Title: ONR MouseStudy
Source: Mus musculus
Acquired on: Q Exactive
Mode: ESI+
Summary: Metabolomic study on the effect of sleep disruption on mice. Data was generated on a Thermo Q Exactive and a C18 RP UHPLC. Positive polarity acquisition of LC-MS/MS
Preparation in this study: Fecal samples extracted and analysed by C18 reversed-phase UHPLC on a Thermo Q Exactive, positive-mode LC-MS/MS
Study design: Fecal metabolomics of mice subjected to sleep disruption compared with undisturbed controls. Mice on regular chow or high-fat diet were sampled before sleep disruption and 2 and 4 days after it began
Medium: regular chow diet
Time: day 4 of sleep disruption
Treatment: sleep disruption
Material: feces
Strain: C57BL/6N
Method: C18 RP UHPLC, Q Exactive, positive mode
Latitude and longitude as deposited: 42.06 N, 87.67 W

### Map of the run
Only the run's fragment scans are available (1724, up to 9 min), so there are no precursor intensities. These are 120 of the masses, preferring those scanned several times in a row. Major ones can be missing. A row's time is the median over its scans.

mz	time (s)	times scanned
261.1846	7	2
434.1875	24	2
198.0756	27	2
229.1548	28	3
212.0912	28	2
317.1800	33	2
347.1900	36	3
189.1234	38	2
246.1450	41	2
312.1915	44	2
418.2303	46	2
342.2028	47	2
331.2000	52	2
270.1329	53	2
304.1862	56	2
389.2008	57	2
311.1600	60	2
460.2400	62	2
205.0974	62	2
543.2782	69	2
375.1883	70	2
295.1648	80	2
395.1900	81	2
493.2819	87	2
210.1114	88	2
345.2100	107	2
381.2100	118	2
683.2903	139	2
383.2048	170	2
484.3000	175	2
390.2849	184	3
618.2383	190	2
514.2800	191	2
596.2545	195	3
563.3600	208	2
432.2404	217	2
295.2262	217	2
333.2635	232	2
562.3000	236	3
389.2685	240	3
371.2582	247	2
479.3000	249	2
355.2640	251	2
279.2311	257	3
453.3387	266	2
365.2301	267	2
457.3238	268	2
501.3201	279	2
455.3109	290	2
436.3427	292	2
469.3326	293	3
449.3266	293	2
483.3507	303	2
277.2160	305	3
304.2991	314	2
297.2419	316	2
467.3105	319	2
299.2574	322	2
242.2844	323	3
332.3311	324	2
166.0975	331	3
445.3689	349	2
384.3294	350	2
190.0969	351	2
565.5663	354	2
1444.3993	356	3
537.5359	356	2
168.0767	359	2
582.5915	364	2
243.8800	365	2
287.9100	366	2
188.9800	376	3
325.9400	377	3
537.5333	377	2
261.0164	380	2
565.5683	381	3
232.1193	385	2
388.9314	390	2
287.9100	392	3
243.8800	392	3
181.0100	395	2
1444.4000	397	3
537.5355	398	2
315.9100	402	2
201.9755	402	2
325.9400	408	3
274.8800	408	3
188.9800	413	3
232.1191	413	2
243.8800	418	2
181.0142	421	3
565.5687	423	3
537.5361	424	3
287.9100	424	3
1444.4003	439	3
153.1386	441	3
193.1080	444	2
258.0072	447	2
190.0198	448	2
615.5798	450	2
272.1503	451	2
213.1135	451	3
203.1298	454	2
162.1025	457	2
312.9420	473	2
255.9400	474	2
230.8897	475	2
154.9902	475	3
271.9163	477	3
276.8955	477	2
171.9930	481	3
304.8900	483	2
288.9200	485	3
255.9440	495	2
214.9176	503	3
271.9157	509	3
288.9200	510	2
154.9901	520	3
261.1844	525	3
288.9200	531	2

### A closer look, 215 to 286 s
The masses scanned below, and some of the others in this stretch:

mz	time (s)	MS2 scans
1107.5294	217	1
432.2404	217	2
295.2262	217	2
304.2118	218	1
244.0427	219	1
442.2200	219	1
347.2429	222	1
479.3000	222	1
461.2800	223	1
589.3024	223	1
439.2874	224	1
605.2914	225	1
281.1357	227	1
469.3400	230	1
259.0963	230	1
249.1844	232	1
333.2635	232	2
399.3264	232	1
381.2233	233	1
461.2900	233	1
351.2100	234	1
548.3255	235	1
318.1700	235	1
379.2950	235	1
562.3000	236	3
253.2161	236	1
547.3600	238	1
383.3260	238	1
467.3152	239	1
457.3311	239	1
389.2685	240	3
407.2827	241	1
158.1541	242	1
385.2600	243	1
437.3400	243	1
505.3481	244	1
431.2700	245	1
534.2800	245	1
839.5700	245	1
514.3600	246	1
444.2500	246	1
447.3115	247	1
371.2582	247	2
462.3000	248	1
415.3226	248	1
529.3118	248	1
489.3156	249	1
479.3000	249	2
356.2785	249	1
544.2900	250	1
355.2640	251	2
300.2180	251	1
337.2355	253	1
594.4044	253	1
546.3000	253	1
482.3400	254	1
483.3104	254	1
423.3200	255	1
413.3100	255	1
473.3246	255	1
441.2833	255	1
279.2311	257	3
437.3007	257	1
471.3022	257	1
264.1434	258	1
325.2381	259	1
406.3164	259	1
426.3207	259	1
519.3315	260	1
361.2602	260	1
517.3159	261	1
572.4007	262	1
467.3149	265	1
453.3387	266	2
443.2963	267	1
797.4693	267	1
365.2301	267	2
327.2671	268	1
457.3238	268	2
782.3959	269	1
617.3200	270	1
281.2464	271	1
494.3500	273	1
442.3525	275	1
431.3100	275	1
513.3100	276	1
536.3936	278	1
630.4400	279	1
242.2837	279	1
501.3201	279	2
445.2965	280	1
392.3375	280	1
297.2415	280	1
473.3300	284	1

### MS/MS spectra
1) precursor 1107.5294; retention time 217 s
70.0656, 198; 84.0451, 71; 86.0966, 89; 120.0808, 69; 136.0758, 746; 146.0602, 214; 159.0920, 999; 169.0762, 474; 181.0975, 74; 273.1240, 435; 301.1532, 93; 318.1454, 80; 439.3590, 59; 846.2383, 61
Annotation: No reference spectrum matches. No formula scored well. Fragments with one fitting formula: 120.0808 C8H10N+, 86.0966 C5H12N+, 84.0451 C4H6NO+, 70.0656 C4H8N+.

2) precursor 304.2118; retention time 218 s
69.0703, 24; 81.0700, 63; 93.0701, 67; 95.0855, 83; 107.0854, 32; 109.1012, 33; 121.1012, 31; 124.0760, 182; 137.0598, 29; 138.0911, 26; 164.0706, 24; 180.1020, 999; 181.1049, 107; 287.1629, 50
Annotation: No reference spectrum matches. No formula scored well. Fragments with one fitting formula: 95.0855 C7H11+, 93.0701 C7H9+, 81.0700 C6H9+.

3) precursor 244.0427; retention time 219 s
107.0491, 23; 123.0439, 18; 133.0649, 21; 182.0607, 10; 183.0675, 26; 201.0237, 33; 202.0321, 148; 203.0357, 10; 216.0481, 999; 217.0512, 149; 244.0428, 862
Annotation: Ion C13H10NO2S+, likely [M+H]+ of C13H9NO2S; structure open.
Peak assignments:
202.0321 C11H8NOS+
216.0481 C12H10NOS+
244.0428 C13H10NO2S+ precursor

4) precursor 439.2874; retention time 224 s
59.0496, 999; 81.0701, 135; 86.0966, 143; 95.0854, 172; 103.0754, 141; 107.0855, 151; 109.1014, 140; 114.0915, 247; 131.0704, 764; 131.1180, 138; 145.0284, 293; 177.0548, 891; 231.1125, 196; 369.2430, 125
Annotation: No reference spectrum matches. No formula scored well. Fragments with one fitting formula: 109.1014 C8H13+, 107.0855 C8H11+, 95.0854 C7H11+, 86.0966 C5H12N+, 81.0701 C6H9+, 59.0496 C3H7O+.

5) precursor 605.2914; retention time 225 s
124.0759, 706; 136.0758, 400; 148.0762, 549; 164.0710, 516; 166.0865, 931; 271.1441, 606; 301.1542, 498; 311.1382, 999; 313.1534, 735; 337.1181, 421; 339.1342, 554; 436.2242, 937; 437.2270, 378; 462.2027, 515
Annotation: Ion C33H41N4O7+, likely [M+H]+ of C33H40N4O7; structure open. A better scan would help confirm this.
Peak assignments:
124.0759 C7H10NO+
136.0758 C8H10NO+
148.0762 C9H10NO+
164.0710 C9H10NO2+
166.0865 C9H12NO2+
271.1441 C16H19N2O2+
301.1542 C17H21N2O3+
311.1382 C18H19N2O3+
313.1534 C18H21N2O3+
337.1181 C19H17N2O4+
339.1342 C19H19N2O4+
462.2027 C26H28N3O5+

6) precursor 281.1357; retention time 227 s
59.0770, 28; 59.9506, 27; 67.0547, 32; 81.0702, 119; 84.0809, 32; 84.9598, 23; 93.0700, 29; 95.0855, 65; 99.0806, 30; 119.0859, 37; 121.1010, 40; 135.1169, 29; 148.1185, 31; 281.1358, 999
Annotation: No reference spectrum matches. No formula scored well. Fragments with one fitting formula: 135.1169 C10H15+, 121.1010 C9H13+, 119.0859 C9H11+, 95.0855 C7H11+, 93.0700 C7H9+, 84.0809 C5H10N+, 81.0702 C6H9+, 67.0547 C5H7+.

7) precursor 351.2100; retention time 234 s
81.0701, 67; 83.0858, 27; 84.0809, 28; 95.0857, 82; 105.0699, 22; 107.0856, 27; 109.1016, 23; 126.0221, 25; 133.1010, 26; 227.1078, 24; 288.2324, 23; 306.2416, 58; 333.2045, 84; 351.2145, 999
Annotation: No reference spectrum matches. No formula scored well. Fragments with one fitting formula: 133.1010 C10H13+, 109.1016 C8H13+, 107.0856 C8H11+, 105.0699 C8H9+, 95.0857 C7H11+, 84.0809 C5H10N+, 83.0858 C6H11+, 81.0701 C6H9+.

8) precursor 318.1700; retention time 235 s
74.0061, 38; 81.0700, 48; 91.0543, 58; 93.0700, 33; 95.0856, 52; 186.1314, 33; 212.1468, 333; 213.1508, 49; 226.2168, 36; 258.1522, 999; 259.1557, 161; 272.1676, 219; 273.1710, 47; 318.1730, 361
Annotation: Ion C15H28NO4S+, likely [M+H]+ of C15H27NO4S; structure open. Likely class: Carboxylic acids and derivatives.
Peak assignments:
81.0700 C6H9+
91.0543 C7H7+
95.0856 C7H11+
212.1468 C12H22NS+
258.1522 C13H24NO2S+
272.1676 C14H26NO2S+
318.1730 C15H28NO4S+ precursor

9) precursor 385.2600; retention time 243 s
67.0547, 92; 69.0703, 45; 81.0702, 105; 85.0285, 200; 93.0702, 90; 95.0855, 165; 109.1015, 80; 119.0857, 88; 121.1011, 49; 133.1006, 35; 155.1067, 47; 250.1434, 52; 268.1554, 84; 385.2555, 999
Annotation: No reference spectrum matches. No formula scored well. Fragments with one fitting formula: 121.1011 C9H13+, 119.0857 C9H11+, 109.1015 C8H13+, 95.0855 C7H11+, 93.0702 C7H9+, 85.0285 C4H5O2+, 81.0702 C6H9+, 69.0703 C5H9+, 67.0547 C5H7+.

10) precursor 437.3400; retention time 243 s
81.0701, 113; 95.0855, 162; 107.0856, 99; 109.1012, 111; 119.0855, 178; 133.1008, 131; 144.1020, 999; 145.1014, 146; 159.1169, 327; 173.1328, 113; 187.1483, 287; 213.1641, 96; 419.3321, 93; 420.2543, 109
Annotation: Ion formula probably C30H45O2+.
Peak assignments:
81.0701 C6H9+
95.0855 C7H11+
107.0856 C8H11+
109.1012 C8H13+
119.0855 C9H11+
133.1008 C10H13+
145.1014 C11H13+
159.1169 C12H15+
173.1328 C13H17+
187.1483 C14H19+
213.1641 C16H21+
419.3321 C30H43O+

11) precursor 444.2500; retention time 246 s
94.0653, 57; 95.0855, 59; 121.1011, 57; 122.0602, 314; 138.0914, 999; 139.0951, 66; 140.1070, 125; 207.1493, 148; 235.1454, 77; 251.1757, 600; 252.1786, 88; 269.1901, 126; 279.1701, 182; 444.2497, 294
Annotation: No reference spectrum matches. Tentative formulas, best first: C24H34N3O5+, score 0.25. Fragments with one fitting formula: 121.1011 C9H13+, 95.0855 C7H11+, 94.0653 C6H8N+.

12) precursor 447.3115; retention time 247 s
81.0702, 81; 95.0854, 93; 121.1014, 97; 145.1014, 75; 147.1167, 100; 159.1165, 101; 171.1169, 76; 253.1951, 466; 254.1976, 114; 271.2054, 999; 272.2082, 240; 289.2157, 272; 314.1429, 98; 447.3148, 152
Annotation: Ion C27H43O5+, likely [M+H]+ of C27H42O5; structure open. Likely class: Steroids and steroid derivatives.
Peak assignments:
81.0702 C6H9+
95.0854 C7H11+
121.1014 C9H13+
145.1014 C11H13+
147.1167 C11H15+
159.1165 C12H15+
171.1169 C13H15+
253.1951 C19H25+
271.2054 C19H27O+
289.2157 C19H29O2+
447.3148 C27H43O5+ precursor

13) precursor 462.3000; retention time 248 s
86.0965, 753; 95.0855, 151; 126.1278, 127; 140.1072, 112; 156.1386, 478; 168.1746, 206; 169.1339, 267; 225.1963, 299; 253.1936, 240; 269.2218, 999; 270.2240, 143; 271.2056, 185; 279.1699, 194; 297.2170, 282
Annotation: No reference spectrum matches. No formula scored well. Fragments with one fitting formula: 168.1746 C11H22N+, 126.1278 C8H16N+, 95.0855 C7H11+, 86.0965 C5H12N+.

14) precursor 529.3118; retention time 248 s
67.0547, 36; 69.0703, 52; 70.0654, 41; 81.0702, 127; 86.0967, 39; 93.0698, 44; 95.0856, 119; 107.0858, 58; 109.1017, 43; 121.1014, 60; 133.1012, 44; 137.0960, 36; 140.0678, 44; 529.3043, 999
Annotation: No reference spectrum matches. Tentative formulas, best first: C26H45N2O9+, score 0.50. Top candidate: [M+H]+ of C26H44N2O9. If C26H45N2O9+: fragments: 137.0960 C9H13O+, 133.1012 C10H13+, 121.1014 C9H13+, 109.1017 C8H13+, 107.0858 C8H11+, 95.0856 C7H11+, 93.0698 C7H9+, 86.0967 C5H12N+, 81.0702 C6H9+, 70.0654 C4H8N+, 69.0703 C5H9+, 67.0547 C5H7+.

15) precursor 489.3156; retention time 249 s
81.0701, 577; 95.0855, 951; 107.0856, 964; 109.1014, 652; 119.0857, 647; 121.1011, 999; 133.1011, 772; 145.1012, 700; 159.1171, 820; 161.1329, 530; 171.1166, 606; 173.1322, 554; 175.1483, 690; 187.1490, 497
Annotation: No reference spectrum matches. Tentative formulas, best first: C24H45N2O8+, score 0.11. Fragments with one fitting formula: 171.1166 C13H15+, 161.1329 C12H17+, 159.1171 C12H15+, 145.1012 C11H13+, 133.1011 C10H13+, 121.1011 C9H13+, 119.0857 C9H11+, 109.1014 C8H13+, 107.0856 C8H11+, 95.0855 C7H11+, 81.0701 C6H9+.

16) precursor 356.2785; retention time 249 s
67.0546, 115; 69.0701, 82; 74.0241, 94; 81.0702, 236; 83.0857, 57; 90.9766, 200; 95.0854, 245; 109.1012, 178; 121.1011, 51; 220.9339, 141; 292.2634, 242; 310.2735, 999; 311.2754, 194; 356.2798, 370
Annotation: Ion C20H38NO4+, likely [M+H]+ of C20H37NO4; structure open. A better scan would help confirm this.
Chance of each structure for C20H37NO4 [M+H]+:
5% 18-(carboxymethylamino)octadec-9-enoic acid, O=C(O)CCCCCCCC=CCCCCCCCCNCC(=O)O
5% NC(CCCCCCCCC=CCCCCCCCC(=O)O)C(=O)O (in silico)
90% none of these
Peak assignments:
67.0546 C5H7+
69.0701 C5H9+
74.0241 C2H4NO2+
81.0702 C6H9+
83.0857 C6H11+
95.0854 C7H11+
109.1012 C8H13+
121.1011 C9H13+
292.2634 C19H34NO+
310.2735 C19H36NO2+
356.2798 C20H38NO4+ precursor

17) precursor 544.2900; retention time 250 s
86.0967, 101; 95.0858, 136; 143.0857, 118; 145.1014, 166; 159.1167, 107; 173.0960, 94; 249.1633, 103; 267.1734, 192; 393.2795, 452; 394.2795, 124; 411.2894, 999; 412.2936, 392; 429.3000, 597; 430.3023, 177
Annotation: Ion formula C27H46NO8S+; adduct and structure open. Likely class: Steroids and steroid derivatives.
Peak assignments:
95.0858 C7H11+
143.0857 C11H11+
145.1014 C11H13+
159.1167 C12H15+
173.0960 C12H13O+
249.1633 C19H21+
267.1734 C19H23O+
393.2795 C24H41O2S+

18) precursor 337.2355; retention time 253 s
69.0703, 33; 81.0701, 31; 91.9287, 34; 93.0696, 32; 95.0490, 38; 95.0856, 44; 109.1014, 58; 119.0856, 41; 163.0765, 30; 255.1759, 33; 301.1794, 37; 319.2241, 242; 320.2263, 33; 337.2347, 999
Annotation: Ion formula probably C20H33O4+.

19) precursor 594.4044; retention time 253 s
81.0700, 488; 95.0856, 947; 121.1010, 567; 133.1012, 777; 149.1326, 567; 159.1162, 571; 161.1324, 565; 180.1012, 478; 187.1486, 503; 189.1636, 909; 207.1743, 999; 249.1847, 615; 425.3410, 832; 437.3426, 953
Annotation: Ion formula probably C33H56NO8+. A better scan would help confirm this.
Peak assignments:
81.0700 C6H9+
95.0856 C7H11+
121.1010 C9H13+
133.1012 C10H13+
149.1326 C11H17+
159.1162 C12H15+
161.1324 C12H17+
180.1012 C10H14NO2+
187.1486 C14H19+
189.1636 C14H21+
207.1743 C14H23O+
249.1847 C16H25O2+
425.3410 C29H45O2+
437.3426 C30H45O2+

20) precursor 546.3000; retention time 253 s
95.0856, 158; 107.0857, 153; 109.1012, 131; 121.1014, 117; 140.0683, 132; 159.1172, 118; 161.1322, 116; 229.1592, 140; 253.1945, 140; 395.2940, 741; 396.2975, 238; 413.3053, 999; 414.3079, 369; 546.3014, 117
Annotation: Ion formula probably C27H46NO8S+. The selected precursor is its M+2 isotope peak.

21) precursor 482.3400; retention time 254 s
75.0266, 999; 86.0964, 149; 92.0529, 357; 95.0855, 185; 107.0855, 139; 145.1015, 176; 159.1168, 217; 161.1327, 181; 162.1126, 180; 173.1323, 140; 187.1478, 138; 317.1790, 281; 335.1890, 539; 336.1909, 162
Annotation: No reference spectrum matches. No formula scored well. Fragments with one fitting formula: 173.1323 C13H17+, 161.1327 C12H17+, 159.1168 C12H15+, 145.1015 C11H13+, 107.0855 C8H11+, 95.0855 C7H11+, 86.0964 C5H12N+.

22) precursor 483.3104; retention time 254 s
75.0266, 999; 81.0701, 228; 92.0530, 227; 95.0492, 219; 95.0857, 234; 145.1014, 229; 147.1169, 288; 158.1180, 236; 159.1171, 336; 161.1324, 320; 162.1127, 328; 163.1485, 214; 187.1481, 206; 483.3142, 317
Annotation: Ion formula C30H43O5+; adduct and structure open. Another ion of the same compound would help confirm this.
Peak assignments:
81.0701 C6H9+
95.0492 C6H7O+
95.0857 C7H11+
145.1014 C11H13+
147.1169 C11H15+
159.1171 C12H15+
161.1324 C12H17+
163.1485 C12H19+
187.1481 C14H19+
483.3142 C30H43O5+ precursor

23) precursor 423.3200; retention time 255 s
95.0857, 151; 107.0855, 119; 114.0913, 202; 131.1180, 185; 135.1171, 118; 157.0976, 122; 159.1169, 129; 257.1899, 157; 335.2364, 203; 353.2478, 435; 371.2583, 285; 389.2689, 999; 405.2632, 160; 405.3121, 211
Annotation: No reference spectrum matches. Tentative formulas, best first: C24H43N2O4+, score 0.58. Top candidate: [M+H]+ of C24H42N2O4. If C24H43N2O4+: fragment formulas: 405.3121 C24H41N2O3+, 159.1169 C12H15+, 157.0976 C7H13N2O2+, 135.1171 C10H15+, 131.1180 C6H15N2O+, 114.0913 C6H12NO+, 107.0855 C8H11+, 95.0857 C7H11+. Precursor loses H2O to 405.3121.

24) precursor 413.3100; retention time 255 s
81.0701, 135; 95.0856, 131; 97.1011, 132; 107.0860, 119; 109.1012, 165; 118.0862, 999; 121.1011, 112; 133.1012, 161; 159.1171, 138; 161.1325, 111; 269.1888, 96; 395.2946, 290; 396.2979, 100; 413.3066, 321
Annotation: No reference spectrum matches. No formula scored well. Fragments with one fitting formula: 161.1325 C12H17+, 159.1171 C12H15+, 133.1012 C10H13+, 121.1011 C9H13+, 118.0862 C5H12NO2+, 109.1012 C8H13+, 107.0860 C8H11+, 97.1011 C7H13+, 95.0856 C7H11+, 81.0701 C6H9+.

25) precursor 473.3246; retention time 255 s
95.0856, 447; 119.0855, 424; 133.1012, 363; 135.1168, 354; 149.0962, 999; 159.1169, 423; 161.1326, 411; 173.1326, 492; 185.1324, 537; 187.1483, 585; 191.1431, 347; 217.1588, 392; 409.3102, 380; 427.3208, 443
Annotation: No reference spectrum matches. No formula scored well. Precursor loses CH2O2 to 427.3208, CH2O2 + H2O to 409.3102. Fragments with one fitting formula: 173.1326 C13H17+, 161.1326 C12H17+, 159.1169 C12H15+, 135.1168 C10H15+, 133.1012 C10H13+, 119.0855 C9H11+, 95.0856 C7H11+.

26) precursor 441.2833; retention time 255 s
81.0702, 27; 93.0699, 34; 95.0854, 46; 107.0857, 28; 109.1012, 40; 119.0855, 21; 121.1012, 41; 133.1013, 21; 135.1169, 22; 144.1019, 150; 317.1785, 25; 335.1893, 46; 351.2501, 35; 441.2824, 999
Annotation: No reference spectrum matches. No formula scored well. Fragments with one fitting formula: 135.1169 C10H15+, 133.1013 C10H13+, 121.1012 C9H13+, 119.0855 C9H11+, 109.1012 C8H13+, 107.0857 C8H11+, 95.0854 C7H11+, 93.0699 C7H9+, 81.0702 C6H9+.

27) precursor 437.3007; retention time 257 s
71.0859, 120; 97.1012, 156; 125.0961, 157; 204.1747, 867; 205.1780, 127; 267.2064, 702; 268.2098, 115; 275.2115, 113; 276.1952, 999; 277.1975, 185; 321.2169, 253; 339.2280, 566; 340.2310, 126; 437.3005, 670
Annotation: Ion formula probably C24H41N2O5+.
Peak assignments:
71.0859 C5H11+
97.1012 C7H13+
125.0961 C8H13O+
204.1747 C14H22N+
267.2064 C15H27N2O2+
275.2115 C17H27N2O+
276.1952 C17H26NO2+
321.2169 C18H29N2O3+
339.2280 C18H31N2O4+
437.3005 C24H41N2O5+ precursor

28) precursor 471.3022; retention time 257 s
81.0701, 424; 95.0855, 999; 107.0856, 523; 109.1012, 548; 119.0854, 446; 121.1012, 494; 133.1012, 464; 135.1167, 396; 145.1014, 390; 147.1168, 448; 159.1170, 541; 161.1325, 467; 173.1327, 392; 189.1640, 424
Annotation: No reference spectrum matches. Tentative formulas, best first: C29H44O3P+, score 0.10. Fragments with one fitting formula: 173.1327 C13H17+, 161.1325 C12H17+, 159.1170 C12H15+, 147.1168 C11H15+, 145.1014 C11H13+, 135.1167 C10H15+, 133.1012 C10H13+, 121.1012 C9H13+, 119.0854 C9H11+, 109.1012 C8H13+, 107.0856 C8H11+, 95.0855 C7H11+, 81.0701 C6H9+.

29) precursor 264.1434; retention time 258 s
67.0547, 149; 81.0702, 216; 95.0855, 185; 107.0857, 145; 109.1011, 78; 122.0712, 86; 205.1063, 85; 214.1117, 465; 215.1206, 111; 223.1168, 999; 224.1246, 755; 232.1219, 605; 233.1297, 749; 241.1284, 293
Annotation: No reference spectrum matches. No formula scored well. Fragments with one fitting formula: 109.1011 C8H13+, 107.0857 C8H11+, 95.0855 C7H11+, 81.0702 C6H9+, 67.0547 C5H7+.

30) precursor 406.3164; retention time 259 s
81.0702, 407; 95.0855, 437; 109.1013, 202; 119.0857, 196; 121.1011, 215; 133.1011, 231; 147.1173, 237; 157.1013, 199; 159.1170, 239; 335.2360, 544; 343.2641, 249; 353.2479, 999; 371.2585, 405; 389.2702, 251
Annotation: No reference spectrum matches. No formula scored well. Fragments with one fitting formula: 159.1170 C12H15+, 157.1013 C12H13+, 147.1173 C11H15+, 133.1011 C10H13+, 121.1011 C9H13+, 119.0857 C9H11+, 109.1013 C8H13+, 95.0855 C7H11+, 81.0702 C6H9+.

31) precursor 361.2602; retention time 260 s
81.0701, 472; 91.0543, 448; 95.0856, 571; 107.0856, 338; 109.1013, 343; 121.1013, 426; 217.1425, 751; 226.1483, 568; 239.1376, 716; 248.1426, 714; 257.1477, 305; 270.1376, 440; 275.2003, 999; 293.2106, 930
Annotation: Ion C19H37O6+, likely [M+H]+ of C19H36O6; structure open. Likely class: Fatty Acyls. A better scan would help confirm this.
Peak assignments:
81.0701 C6H9+
91.0543 C7H7+
95.0856 C7H11+
107.0856 C8H11+
109.1013 C8H13+
121.1013 C9H13+
217.1425 C11H21O4+
275.2003 C18H27O2+
293.2106 C18H29O3+

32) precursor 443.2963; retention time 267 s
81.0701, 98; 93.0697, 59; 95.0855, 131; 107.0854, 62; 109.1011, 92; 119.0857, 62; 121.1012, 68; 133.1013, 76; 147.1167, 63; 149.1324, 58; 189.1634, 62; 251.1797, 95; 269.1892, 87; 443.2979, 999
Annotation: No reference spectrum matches. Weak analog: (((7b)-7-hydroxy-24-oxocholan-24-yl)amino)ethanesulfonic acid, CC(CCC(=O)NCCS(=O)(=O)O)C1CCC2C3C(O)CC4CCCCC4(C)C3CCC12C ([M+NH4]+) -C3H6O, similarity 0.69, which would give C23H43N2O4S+. Tentative formulas, best first: C31H39O2+, score 0.30. Fragments with one fitting formula: 149.1324 C11H17+, 147.1167 C11H15+, 133.1013 C10H13+, 121.1012 C9H13+, 119.0857 C9H11+, 109.1011 C8H13+, 107.0854 C8H11+, 95.0855 C7H11+, 93.0697 C7H9+, 81.0701 C6H9+.

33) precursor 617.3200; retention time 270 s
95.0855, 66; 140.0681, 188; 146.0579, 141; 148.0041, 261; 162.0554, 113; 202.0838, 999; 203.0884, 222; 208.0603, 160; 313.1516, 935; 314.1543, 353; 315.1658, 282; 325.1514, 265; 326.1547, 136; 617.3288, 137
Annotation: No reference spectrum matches. No formula scored well. Fragments with one fitting formula: 95.0855 C7H11+.

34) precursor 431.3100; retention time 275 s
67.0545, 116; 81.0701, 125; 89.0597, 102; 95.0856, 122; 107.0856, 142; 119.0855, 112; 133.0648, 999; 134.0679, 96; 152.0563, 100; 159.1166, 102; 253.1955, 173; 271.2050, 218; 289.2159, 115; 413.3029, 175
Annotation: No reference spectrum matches. Tentative formulas, best first: C22H43N2O6+, score 0.55. Top candidate: [M+H]+ of C22H42N2O6. If C22H43N2O6+: peaks explained: 413.3029 C22H41N2O5+, 289.2159 C19H29O2+, 271.2050 C19H27O+, 253.1955 C19H25+, 159.1166 C12H15+, 152.0563 C4H10NO5+, 133.0648 C9H9O+, 119.0855 C9H11+, 107.0856 C8H11+, 95.0856 C7H11+, 81.0701 C6H9+, 67.0545 C5H7+.

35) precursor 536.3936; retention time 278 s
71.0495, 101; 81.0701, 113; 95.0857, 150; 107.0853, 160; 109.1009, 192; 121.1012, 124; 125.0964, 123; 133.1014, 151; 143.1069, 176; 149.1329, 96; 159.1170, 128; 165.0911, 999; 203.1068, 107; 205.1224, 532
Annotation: Ion C31H54NO6+, likely [M+NH4]+ of C31H50O6; structure open.
Peak assignments:
71.0495 C4H7O+
81.0701 C6H9+
95.0857 C7H11+
107.0853 C8H11+
109.1009 C8H13+
121.1012 C9H13+
125.0964 C8H13O+
133.1014 C10H13+
143.1069 C8H15O2+
149.1329 C11H17+
159.1170 C12H15+
165.0911 C10H13O2+
203.1068 C13H15O2+
205.1224 C13H17O2+

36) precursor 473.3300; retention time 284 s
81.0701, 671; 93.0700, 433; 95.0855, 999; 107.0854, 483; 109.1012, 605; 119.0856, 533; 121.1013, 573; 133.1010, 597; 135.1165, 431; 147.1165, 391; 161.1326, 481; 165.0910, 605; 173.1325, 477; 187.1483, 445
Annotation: Ion C29H45O5+, likely [M+H]+ of C29H44O5; structure open.
Peak assignments:
81.0701 C6H9+
93.0700 C7H9+
95.0855 C7H11+
107.0854 C8H11+
109.1012 C8H13+
119.0856 C9H11+
121.1013 C9H13+
133.1010 C10H13+
135.1165 C10H15+
147.1165 C11H15+
161.1326 C12H17+
165.0910 C10H13O2+
173.1325 C13H17+
187.1483 C14H19+

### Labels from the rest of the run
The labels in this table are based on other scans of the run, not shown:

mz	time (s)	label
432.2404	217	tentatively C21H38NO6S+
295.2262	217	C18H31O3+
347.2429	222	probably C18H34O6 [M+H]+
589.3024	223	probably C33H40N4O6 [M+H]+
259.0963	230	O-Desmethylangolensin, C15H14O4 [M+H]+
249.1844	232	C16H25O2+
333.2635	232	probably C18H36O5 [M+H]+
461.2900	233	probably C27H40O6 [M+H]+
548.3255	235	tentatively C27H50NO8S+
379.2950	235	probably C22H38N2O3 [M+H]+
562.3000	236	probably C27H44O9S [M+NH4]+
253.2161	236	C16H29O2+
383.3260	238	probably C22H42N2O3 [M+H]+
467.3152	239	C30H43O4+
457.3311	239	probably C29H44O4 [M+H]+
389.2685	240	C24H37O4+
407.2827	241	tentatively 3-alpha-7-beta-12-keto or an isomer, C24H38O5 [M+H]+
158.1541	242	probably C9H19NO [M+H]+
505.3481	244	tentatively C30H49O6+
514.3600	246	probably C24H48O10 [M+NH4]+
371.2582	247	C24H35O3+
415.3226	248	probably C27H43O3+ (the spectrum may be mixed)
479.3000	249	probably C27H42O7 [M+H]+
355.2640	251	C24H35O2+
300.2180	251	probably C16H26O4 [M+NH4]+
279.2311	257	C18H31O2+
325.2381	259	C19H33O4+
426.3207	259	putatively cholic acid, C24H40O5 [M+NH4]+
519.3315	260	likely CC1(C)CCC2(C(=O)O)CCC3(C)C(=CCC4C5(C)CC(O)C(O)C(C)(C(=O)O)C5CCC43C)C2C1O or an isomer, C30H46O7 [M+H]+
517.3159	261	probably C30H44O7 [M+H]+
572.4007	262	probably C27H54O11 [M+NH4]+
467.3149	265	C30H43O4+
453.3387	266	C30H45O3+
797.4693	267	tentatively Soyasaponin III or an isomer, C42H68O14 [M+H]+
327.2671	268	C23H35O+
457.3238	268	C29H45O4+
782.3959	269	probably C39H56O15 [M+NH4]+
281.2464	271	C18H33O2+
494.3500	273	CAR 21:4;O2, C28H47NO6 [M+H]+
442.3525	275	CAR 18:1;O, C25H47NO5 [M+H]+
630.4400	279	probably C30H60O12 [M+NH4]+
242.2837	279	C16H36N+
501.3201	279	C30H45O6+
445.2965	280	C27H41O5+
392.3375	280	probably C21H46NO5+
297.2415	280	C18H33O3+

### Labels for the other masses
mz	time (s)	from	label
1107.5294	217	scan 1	unknown
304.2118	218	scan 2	unknown
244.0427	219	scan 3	probably C13H9NO2S [M+H]+
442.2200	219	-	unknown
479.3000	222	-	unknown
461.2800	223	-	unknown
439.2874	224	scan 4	unknown
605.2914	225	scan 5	probably C33H40N4O7 [M+H]+
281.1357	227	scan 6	unknown
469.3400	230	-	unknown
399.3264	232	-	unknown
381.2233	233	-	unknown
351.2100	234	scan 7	unknown
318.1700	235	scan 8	probably C15H27NO4S [M+H]+
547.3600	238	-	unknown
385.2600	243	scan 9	unknown
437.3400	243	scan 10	tentatively C30H45O2+
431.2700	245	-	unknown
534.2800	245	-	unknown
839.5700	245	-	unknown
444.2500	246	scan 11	unknown
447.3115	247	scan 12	probably C27H42O5 [M+H]+
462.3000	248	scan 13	unknown
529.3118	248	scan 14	unknown
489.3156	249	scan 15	unknown
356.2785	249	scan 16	probably C20H37NO4 [M+H]+
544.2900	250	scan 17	C27H46NO8S+
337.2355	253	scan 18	tentatively C20H33O4+
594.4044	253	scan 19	tentatively C33H56NO8+
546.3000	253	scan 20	perhaps an isotope peak of C27H46NO8S+
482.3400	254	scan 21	unknown
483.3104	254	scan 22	probably C30H43O5+
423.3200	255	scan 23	unknown
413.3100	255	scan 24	unknown
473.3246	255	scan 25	unknown
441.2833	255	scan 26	unknown
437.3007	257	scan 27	tentatively C24H41N2O5+
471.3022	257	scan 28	unknown
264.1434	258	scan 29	unknown
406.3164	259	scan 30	unknown
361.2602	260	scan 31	probably C19H36O6 [M+H]+
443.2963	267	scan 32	unknown
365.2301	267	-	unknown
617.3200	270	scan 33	unknown
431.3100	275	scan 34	unknown
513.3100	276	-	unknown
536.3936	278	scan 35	probably C31H50O6 [M+NH4]+
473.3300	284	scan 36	probably C29H44O5 [M+H]+